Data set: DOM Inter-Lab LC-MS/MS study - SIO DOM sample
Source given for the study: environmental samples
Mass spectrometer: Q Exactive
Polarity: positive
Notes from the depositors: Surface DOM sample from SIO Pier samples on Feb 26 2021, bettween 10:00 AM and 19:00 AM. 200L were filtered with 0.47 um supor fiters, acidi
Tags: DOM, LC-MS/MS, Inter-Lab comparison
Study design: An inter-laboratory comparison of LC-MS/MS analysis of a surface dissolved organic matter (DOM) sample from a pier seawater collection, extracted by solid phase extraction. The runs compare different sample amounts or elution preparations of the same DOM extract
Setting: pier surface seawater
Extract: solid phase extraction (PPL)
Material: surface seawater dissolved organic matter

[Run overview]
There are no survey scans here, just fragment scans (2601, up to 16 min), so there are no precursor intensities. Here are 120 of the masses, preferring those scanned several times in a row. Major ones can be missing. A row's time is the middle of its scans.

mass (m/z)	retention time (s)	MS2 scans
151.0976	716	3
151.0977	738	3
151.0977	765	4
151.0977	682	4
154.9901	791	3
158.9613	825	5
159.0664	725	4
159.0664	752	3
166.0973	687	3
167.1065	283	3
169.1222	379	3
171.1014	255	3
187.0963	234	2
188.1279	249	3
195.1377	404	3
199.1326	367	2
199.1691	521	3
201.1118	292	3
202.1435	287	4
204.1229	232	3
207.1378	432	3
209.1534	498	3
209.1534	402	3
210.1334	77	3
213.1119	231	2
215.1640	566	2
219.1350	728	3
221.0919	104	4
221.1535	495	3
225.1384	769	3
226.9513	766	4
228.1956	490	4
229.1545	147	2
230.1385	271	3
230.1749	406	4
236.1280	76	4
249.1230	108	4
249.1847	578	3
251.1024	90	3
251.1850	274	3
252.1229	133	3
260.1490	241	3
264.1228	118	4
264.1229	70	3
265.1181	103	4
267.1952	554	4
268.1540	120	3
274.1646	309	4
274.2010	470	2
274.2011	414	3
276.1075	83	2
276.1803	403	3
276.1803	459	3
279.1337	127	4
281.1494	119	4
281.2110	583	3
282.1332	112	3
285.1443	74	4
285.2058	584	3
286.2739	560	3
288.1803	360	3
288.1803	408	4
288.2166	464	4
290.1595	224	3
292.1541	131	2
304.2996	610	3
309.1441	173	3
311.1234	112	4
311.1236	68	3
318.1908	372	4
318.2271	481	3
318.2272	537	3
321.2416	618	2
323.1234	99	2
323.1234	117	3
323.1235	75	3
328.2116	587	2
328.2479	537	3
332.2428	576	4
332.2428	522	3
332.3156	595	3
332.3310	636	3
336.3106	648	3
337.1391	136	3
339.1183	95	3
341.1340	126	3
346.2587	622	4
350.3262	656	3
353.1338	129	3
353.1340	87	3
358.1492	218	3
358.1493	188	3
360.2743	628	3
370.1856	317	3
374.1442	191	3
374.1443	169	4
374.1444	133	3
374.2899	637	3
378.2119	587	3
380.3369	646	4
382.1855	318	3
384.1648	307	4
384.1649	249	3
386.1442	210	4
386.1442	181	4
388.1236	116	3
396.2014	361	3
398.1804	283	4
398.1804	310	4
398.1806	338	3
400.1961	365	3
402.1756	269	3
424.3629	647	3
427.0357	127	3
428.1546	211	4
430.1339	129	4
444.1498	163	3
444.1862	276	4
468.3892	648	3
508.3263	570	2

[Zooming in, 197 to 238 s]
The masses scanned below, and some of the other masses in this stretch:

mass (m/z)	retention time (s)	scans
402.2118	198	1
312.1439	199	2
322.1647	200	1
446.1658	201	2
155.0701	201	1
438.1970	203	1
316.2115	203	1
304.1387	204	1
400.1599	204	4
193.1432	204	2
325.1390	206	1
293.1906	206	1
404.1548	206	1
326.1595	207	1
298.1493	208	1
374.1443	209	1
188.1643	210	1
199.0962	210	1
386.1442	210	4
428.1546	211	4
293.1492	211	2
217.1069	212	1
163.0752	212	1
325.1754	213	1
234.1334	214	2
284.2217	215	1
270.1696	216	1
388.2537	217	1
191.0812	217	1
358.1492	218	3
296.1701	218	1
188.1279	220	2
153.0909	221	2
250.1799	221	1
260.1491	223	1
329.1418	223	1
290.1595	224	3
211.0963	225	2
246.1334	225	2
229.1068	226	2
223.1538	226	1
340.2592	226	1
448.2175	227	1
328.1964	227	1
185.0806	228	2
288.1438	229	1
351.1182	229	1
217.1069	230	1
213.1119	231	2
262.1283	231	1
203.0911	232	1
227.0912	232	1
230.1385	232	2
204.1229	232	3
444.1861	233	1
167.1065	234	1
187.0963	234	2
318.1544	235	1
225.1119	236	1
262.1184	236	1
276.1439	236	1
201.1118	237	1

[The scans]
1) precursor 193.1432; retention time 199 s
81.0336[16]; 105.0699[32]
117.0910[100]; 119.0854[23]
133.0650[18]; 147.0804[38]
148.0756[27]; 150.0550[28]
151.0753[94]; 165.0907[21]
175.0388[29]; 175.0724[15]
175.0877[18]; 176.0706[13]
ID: Ion C9H21O4+, likely [M+H]+ of C9H20O4; structure open.

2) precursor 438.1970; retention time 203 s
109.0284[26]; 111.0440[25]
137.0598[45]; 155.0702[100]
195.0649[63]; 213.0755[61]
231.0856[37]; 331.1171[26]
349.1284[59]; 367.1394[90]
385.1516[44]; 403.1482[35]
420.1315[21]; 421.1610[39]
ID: Best ion formula, uncertain: C18H32NO11+. Estimated probability 0.75.
Peak formulas, by exact mass: 109.0284 = C6H5O2+ | 111.0440 = C6H7O2+ | 137.0598 = C8H9O2+ | 155.0702 = C8H11O3+ | 195.0649 = C10H11O4+ | 213.0755 = C10H13O5+ | 231.0856 = C10H15O6+ | 349.1284 = C18H21O7+ | 367.1394 = C18H23O8+

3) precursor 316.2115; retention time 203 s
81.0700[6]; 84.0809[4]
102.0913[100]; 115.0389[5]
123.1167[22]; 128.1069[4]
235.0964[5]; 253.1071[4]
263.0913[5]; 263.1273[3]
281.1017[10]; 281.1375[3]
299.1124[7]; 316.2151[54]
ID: By mass alone: 123.1167 C9H15+, 102.0913 C5H12NO+, 81.0700 C6H9+. Ranked ion formulas (unconfirmed): C16H30NO5+, score 0.50.

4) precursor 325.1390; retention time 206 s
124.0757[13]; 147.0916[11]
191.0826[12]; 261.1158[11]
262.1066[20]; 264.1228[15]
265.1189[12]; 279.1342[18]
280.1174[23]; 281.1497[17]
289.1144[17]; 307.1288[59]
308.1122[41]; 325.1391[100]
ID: Likely calcium adduct ion: CaC12H26N2O4Na+. Estimated probability 0.68.

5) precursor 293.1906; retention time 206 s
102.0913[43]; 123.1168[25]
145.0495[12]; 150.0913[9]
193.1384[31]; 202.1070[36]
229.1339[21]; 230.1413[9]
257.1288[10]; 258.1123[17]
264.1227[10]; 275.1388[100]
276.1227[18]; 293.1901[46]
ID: By mass alone: 123.1168 C9H15+, 102.0913 C5H12NO+.

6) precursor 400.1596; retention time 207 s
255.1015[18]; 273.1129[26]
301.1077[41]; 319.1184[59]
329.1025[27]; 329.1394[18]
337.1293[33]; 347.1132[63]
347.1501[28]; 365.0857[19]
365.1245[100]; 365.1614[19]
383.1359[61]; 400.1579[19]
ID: Ion C18H26NO9+, likely [M+NH4]+ of C18H22O9; structure open. Estimated probability 0.98.
Peak formulas, by exact mass: 255.1015 = C16H15O3+ | 273.1129 = C16H17O4+ | 301.1077 = C17H17O5+ | 319.1184 = C17H19O6+ | 329.1025 = C18H17O6+ | 347.1132 = C18H19O7+ (2 H2O + NH3 lost) | 400.1579 = C18H26NO9+ (precursor)

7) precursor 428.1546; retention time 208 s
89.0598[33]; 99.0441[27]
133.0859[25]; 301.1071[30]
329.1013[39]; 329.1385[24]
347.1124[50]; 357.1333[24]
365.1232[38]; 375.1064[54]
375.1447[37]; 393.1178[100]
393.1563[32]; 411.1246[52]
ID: Ion C19H26NO10+, likely [M+NH4]+ of C19H22O10; structure open. Estimated probability 0.88.
Peak formulas, by exact mass: 89.0598 = C4H9O2+ | 99.0441 = C5H7O2+ | 133.0859 = C6H13O3+ | 301.1071 = C17H17O5+ | 329.1013 = C18H17O6+ | 347.1124 = C18H19O7+ | 365.1232 = C18H21O8+ (CH5NO2 lost) | 375.1064 = C19H19O8+ (2 H2O + NH3 lost) | 393.1178 = C19H21O9+ (H2O + NH3 lost)

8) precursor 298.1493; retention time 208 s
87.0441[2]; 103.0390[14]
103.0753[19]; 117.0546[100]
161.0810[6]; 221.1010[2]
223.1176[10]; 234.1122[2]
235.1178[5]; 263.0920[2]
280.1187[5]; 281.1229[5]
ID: Tentatively COC(=O)COCCOCCOCCOCC(=O)O (C11H20O8, [M+NH4]+). Estimated probability 0.57. Class: Carboxylic acids and derivatives.
Peak formulas, by exact mass: 103.0390 = C4H7O3+ (C7H17NO5 lost) | 103.0753 = C5H11O2+ (C6H13NO6 lost) | 117.0546 = C5H9O3+ (C6H15NO5 lost) | 161.0810 = C7H13O4+ (C4H11NO4 lost) | 223.1176 = C9H19O6+ (C2H5NO2 lost) | 235.1178 = C10H19O6+ (CH5NO2 lost) | 281.1229 = C11H21O8+ (NH3 lost)
Candidates for C11H20O8 [M+NH4]+, with the chance of each: 57% COC(=O)COCCOCCOCCOCC(=O)O | 43% not listed

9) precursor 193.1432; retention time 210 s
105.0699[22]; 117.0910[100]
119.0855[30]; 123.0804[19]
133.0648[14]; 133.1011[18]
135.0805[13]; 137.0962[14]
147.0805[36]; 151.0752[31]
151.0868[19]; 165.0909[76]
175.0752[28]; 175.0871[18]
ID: Ion C9H21O4+, likely [M+H]+ of C9H20O4; structure open.

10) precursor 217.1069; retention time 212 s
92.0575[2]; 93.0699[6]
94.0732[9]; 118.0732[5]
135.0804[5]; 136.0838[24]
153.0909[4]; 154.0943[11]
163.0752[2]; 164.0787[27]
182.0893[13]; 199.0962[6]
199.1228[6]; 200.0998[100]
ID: Composition C10H17O5+; not identified further. Another ion of the same compound would help confirm this. Some main peaks are unassigned, so the spectrum may be mixed.

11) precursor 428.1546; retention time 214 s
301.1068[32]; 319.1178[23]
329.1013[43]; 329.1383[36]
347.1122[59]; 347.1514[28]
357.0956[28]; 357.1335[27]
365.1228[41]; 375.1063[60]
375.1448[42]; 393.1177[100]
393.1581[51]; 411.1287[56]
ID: Ion C19H26NO10+, likely [M+NH4]+ of C19H22O10; structure open. Estimated probability 0.90.
Peak formulas, by exact mass: 301.1068 = C17H17O5+ | 319.1178 = C17H19O6+ (C2H7NO4 lost) | 329.1013 = C18H17O6+ | 347.1122 = C18H19O7+ | 365.1228 = C18H21O8+ (CH5NO2 lost) | 375.1063 = C19H19O8+ (2 H2O + NH3 lost) | 393.1177 = C19H21O9+ (H2O + NH3 lost) | 411.1287 = C19H23O10+ (NH3 lost)

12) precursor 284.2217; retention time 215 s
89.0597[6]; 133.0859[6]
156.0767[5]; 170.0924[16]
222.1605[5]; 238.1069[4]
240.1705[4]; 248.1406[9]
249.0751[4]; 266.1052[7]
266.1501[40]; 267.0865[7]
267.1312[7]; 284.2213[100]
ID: Best ion formula, uncertain: C16H30NO3+. This spectrum alone may not be enough to confirm it.

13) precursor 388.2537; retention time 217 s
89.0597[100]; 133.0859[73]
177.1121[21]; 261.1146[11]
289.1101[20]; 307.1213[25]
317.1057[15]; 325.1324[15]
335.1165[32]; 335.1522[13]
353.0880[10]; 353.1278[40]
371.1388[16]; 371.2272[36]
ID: Tentatively Octaethylene glycol, OCCOCCOCCOCCOCCOCCOCCOCCO (C16H34O9, [M+NH4]+). Estimated probability 0.60. Class: Organooxygen compounds.
Peak formulas, by exact mass: 89.0597 = C4H9O2+ | 133.0859 = C6H13O3+ | 177.1121 = C8H17O4+ | 371.2272 = C16H35O9+ (NH3 lost)
Candidates for C16H34O9 [M+NH4]+, with the chance of each: 60% Octaethylene glycol, OCCOCCOCCOCCOCCOCCOCCOCCO | 40% not listed

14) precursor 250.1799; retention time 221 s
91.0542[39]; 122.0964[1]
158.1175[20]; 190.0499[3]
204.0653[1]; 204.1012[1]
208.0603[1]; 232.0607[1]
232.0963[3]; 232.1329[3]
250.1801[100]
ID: Ion C15H24NO2+, likely [M]+ of C15H24NO2; structure open. Estimated probability 0.89.
Peak formulas, by exact mass: 91.0542 = C7H7+ (C8H17NO2 lost) | 158.1175 = C8H16NO2+ (C7H8 lost) | 250.1801 = C15H24NO2+ (precursor)
Candidates, with the chance of each: 21% C[N+](C)(CCCCCC(=O)O)Cc1ccccc1 as [M]+ (in silico) | 3% 8-(benzylamino)octanoic acid, O=C(O)CCCCCCCNCc1ccccc1 as [M+H]+ | 76% not listed

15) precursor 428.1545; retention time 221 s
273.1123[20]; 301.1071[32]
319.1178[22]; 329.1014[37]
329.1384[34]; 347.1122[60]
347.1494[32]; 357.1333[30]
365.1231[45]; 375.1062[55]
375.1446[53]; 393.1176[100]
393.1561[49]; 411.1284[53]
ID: Ion C19H26NO10+, likely [M+NH4]+ of C19H22O10; structure open. Estimated probability 0.90.
Peak formulas, by exact mass: 273.1123 = C16H17O4+ (C3H9NO6 lost) | 301.1071 = C17H17O5+ | 319.1178 = C17H19O6+ (C2H7NO4 lost) | 329.1014 = C18H17O6+ | 347.1122 = C18H19O7+ | 365.1231 = C18H21O8+ (CH5NO2 lost) | 375.1062 = C19H19O8+ (2 H2O + NH3 lost) | 393.1176 = C19H21O9+ (H2O + NH3 lost) | 411.1284 = C19H23O10+ (NH3 lost)

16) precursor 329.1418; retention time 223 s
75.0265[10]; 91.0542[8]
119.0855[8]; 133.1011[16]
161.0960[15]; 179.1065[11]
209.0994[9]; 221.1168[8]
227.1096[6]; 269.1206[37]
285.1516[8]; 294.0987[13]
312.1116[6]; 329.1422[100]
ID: Mass differences fit CO2 to 285.1516, C2H4O2 to 269.1206. Ranked ion formulas (unconfirmed): C16H25O5S+, score 0.66. If C16H25O5S+: assigned product ions: 285.1516 C15H25O3S+, 269.1206 C14H21O3S+, 227.1096 C12H19O2S+, 221.1168 C13H17O3+, 209.0994 C12H17OS+, 179.1065 C11H15O2+, 161.0960 C11H13O+, 133.1011 C10H13+, 119.0855 C9H11+, 91.0542 C7H7+, 75.0265 C3H7S+.

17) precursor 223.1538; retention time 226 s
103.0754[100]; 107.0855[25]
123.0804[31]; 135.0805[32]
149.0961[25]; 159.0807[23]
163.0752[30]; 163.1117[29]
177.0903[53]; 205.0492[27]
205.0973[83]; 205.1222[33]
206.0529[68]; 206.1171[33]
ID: By mass alone: 103.0754 C5H11O2+.

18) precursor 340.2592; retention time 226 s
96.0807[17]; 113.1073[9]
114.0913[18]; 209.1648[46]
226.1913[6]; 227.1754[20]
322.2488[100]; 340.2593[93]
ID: Likely O=C1CCCCCNC(=O)CCCCCNC(=O)CCCCCN1 (C18H33N3O3, [M+H]+). Estimated probability 0.75. Class: Lactams.
Peak formulas, by exact mass: 96.0807 = C6H10N+ | 113.1073 = C6H13N2+ | 114.0913 = C6H12NO+ | 209.1648 = C12H21N2O+ (C6H13NO2 lost) | 226.1913 = C12H24N3O+ (C6H10O2 lost) | 227.1754 = C12H23N2O2+ (C6H11NO lost) | 322.2488 = C18H32N3O2+ (H2O lost) | 340.2593 = C18H34N3O3+ (precursor)
Candidates for C18H33N3O3 [M+H]+, with the chance of each: 75% O=C1CCCCCNC(=O)CCCCCNC(=O)CCCCCN1 | 25% not listed

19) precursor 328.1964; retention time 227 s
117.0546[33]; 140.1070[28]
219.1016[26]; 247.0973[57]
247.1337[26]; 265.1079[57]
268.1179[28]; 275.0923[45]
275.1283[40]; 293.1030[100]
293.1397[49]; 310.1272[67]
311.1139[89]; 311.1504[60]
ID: Composition C13H30NO8+; not identified further. Some main peaks are unassigned, so the spectrum may be mixed.

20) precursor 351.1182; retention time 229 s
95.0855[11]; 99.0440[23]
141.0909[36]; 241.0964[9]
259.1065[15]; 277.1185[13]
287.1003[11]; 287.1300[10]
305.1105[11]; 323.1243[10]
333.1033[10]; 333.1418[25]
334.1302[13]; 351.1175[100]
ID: Tentatively O=C(O)CCC(NC(Cc1c[nH]c2ccc(O)cc12)C(=O)O)C(=O)O (C16H18N2O7, [M+H]+). Estimated probability 0.54.
Peak formulas, by exact mass: 95.0855 = C7H11+ | 99.0440 = C5H7O2+ | 141.0909 = C8H13O2+ | 241.0964 = C14H13N2O2+ (C2H6O5 lost) | 277.1185 = C14H17N2O4+ (C2H2O3 lost) | 287.1003 = C12H17NO7+• | 323.1243 = C15H19N2O6+ (CO lost) | 351.1175 = C16H19N2O7+ (precursor)
Candidates for C16H18N2O7 [M+H]+, with the chance of each: 54% O=C(O)CCC(NC(Cc1c[nH]c2ccc(O)cc12)C(=O)O)C(=O)O | 46% not listed

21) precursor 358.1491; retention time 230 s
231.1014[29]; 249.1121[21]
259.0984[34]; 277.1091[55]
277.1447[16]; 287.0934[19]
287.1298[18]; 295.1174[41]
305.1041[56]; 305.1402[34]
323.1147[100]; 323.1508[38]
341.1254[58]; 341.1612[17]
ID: Composition C16H24NO8+; not identified further. A better scan would help confirm this.

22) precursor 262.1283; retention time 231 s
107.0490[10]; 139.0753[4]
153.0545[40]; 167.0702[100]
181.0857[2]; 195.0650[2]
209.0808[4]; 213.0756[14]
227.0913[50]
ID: Ion C11H20NO6+, likely [M+NH4]+ of C11H16O6; structure open. Estimated probability 0.99.
Peak formulas, by exact mass: 107.0490 = C7H7O+ | 153.0545 = C8H9O3+ | 167.0702 = C9H11O3+ | 213.0756 = C10H13O5+ | 227.0913 = C11H15O5+ (H2O + NH3 lost)

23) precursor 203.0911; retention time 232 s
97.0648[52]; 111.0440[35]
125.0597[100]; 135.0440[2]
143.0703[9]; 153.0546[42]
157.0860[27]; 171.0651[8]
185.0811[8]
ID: Ion C9H15O5+, likely [M+H]+ of C9H14O5; structure open. Estimated probability 0.92.
Peak formulas, by exact mass: 97.0648 = C6H9O+ (C3H6O4 lost) | 111.0440 = C6H7O2+ (C3H8O3 lost) | 125.0597 = C7H9O2+ (C2H6O3 lost) | 143.0703 = C7H11O3+ (C2H4O2 lost) | 153.0546 = C8H9O3+ | 157.0860 = C8H13O3+ (CH2O2 lost) | 171.0651 = C8H11O4+ (CH4O lost) | 185.0811 = C9H13O4+ (H2O lost)

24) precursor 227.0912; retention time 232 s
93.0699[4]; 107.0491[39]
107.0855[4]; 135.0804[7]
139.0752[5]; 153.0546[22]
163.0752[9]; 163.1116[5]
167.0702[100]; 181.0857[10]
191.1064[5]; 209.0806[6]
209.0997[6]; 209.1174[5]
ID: Appears at about the same time as scan 22, and the two masses fit one molecule, C11H16O6, as [M+NH4]+ there and [M+H-H2O]+ here. That would make the ion C11H15O5+.
Peak formulas, by exact mass: 93.0699 = C7H9+ (C4H6O5 lost) | 107.0491 = C7H7O+ (C4H8O4 lost) | 107.0855 = C8H11+ (C3H4O5 lost) | 135.0804 = C9H11O+ (C2H4O4 lost) | 139.0752 = C8H11O2+ (C3H4O3 lost) | 153.0546 = C8H9O3+ (C3H6O2 lost) | 163.0752 = C10H11O2+ (CH2O2 + H2O lost) | 167.0702 = C9H11O3+ (C2H4O2 lost) | 181.0857 = C10H13O3+ (CH2O2 lost) | 209.0806 = C11H13O4+ (H2O lost)

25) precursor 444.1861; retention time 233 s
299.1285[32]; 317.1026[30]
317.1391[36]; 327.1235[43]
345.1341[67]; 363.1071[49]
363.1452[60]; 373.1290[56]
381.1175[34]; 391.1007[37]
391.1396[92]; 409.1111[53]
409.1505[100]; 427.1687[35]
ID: Ion C20H30NO10+, likely [M+NH4]+ of C20H26O10; structure open. Estimated probability 0.99.
Peak formulas, by exact mass: 299.1285 = C18H19O4+ | 317.1026 = C17H17O6+ | 317.1391 = C18H21O5+ | 327.1235 = C19H19O5+ | 345.1341 = C19H21O6+ | 363.1071 = C18H19O8+ | 373.1290 = C20H21O7+ | 381.1175 = C18H21O9+ | 391.1396 = C20H23O8+ (2 H2O + NH3 lost) | 409.1505 = C20H25O9+ (H2O + NH3 lost)

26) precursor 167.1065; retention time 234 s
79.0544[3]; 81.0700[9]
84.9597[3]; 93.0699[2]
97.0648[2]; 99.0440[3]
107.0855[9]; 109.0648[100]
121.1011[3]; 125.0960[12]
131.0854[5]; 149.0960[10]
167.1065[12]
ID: Composition C10H15O2+; not identified further. Estimated probability 1.00.
Peak formulas, by exact mass: 81.0700 = C6H9+ (C4H6O2 lost) | 107.0855 = C8H11+ (C2H4O2 lost) | 109.0648 = C7H9O+ (C3H6O lost) | 125.0960 = C8H13O+ (C2H2O lost) | 131.0854 = C10H11+ (2 H2O lost) | 149.0960 = C10H13O+ (H2O lost) | 167.1065 = C10H15O2+ (precursor)

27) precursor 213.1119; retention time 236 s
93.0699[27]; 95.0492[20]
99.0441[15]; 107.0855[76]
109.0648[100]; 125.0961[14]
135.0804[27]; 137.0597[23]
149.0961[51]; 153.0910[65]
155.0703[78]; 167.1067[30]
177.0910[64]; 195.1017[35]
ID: Composition C11H17O4+; not identified further. Estimated probability 1.00.
Peak formulas, by exact mass: 93.0699 = C7H9+ (C4H8O4 lost) | 95.0492 = C6H7O+ (C5H10O3 lost) | 99.0441 = C5H7O2+ (C6H10O2 lost) | 107.0855 = C8H11+ (C3H6O4 lost) | 109.0648 = C7H9O+ (C4H8O3 lost) | 125.0961 = C8H13O+ (C3H4O3 lost) | 135.0804 = C9H11O+ (C2H6O3 lost) | 137.0597 = C8H9O2+ (C3H8O2 lost) | 149.0961 = C10H13O+ (CH2O2 + H2O lost) | 153.0910 = C9H13O2+ (C2H4O2 lost) | 155.0703 = C8H11O3+ (C3H6O lost) | 167.1067 = C10H15O2+ (CH2O2 lost) | 177.0910 = C11H13O2+ (2 H2O lost) | 195.1017 = C11H15O3+ (H2O lost)

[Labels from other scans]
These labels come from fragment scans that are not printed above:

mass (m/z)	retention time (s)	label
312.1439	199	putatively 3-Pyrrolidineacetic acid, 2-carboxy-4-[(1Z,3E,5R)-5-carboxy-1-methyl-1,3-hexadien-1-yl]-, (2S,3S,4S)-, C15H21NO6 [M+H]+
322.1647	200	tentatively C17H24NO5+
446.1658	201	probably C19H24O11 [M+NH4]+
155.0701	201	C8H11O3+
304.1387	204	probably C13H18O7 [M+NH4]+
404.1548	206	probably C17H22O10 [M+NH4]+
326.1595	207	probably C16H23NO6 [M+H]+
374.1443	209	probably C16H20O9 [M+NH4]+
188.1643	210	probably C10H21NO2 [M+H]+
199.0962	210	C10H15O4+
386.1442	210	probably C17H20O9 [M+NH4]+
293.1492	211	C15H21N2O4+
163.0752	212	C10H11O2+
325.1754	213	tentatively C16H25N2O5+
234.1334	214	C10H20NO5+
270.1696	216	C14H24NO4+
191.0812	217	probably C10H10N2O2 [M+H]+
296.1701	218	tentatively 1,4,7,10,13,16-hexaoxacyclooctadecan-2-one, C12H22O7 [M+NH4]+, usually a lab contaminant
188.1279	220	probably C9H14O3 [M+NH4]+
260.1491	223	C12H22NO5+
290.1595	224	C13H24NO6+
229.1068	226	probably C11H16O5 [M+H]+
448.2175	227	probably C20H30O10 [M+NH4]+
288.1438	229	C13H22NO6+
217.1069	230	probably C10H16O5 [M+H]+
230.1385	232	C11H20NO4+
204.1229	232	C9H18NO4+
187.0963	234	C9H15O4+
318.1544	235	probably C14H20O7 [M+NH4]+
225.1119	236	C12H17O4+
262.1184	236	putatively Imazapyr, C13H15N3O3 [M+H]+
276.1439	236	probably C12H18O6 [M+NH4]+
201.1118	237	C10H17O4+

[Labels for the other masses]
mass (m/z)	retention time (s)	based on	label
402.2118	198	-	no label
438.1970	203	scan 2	tentatively C18H32NO11+
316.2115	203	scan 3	no label
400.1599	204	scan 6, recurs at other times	probably C18H22O9 [M+NH4]+ (perhaps background, or a peak's tail)
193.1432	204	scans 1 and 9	probably C9H20O4 [M+H]+
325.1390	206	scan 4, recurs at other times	probably a calcium adduct ion (perhaps background, or a peak's tail)
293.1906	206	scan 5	no label
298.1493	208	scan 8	tentatively COC(=O)COCCOCCOCCOCC(=O)O, C11H20O8 [M+NH4]+, usually a lab contaminant
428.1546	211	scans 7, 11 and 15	probably C19H22O10 [M+NH4]+
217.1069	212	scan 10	probably C10H17O5+ (the spectrum may be mixed)
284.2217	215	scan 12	tentatively C16H30NO3+
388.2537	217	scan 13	tentatively Octaethylene glycol, C16H34O9 [M+NH4]+, usually a lab contaminant
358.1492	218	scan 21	probably C16H24NO8+
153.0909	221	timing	probably [M+H-H2O]+ of the molecule that gives 188.1279 (C9H14O3)
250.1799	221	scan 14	probably C15H24NO2 [M]+
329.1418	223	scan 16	no label
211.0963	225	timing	probably [M+H-H2O]+ of the molecule that gives 229.1068 (C11H16O5)
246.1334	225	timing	probably [M+NH4]+ of the molecule that gives 229.1068 (C11H16O5)
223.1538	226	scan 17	no label
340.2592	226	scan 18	likely O=C1CCCCCNC(=O)CCCCCNC(=O)CCCCCN1, C18H33N3O3 [M+H]+, usually a lab contaminant
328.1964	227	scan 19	probably C13H30NO8+ (the spectrum may be mixed)
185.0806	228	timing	probably [M+H-H2O]+ of the molecule that gives 203.0911 (C9H14O5)
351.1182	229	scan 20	tentatively O=C(O)CCC(NC(Cc1c[nH]c2ccc(O)cc12)C(=O)O)C(=O)O, C16H18N2O7 [M+H]+
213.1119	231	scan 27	C11H17O4+
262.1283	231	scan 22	probably C11H16O6 [M+NH4]+
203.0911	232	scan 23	probably C9H14O5 [M+H]+
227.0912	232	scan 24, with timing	probably [M+H-H2O]+ of the molecule that gives 262.1283 (C11H16O6)
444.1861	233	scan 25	probably C20H26O10 [M+NH4]+
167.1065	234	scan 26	C10H15O2+

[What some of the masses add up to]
- At 220 s, 2 masses probably come from one molecule, C9H14O3: 188.1279 [M+NH4]+ and 153.0909 [M+H-H2O]+.
- At 226 s, 3 masses probably come from one molecule, C11H16O5: 229.1068 [M+H]+, 246.1334 [M+NH4]+ and 211.0963 [M+H-H2O]+.
- At 231 s, 2 masses probably come from one molecule, C11H16O6: 262.1283 [M+NH4]+ and 227.0912 [M+H-H2O]+.
- At 232 s, 2 masses probably come from one molecule, C9H14O5: 203.0911 [M+H]+ and 185.0806 [M+H-H2O]+.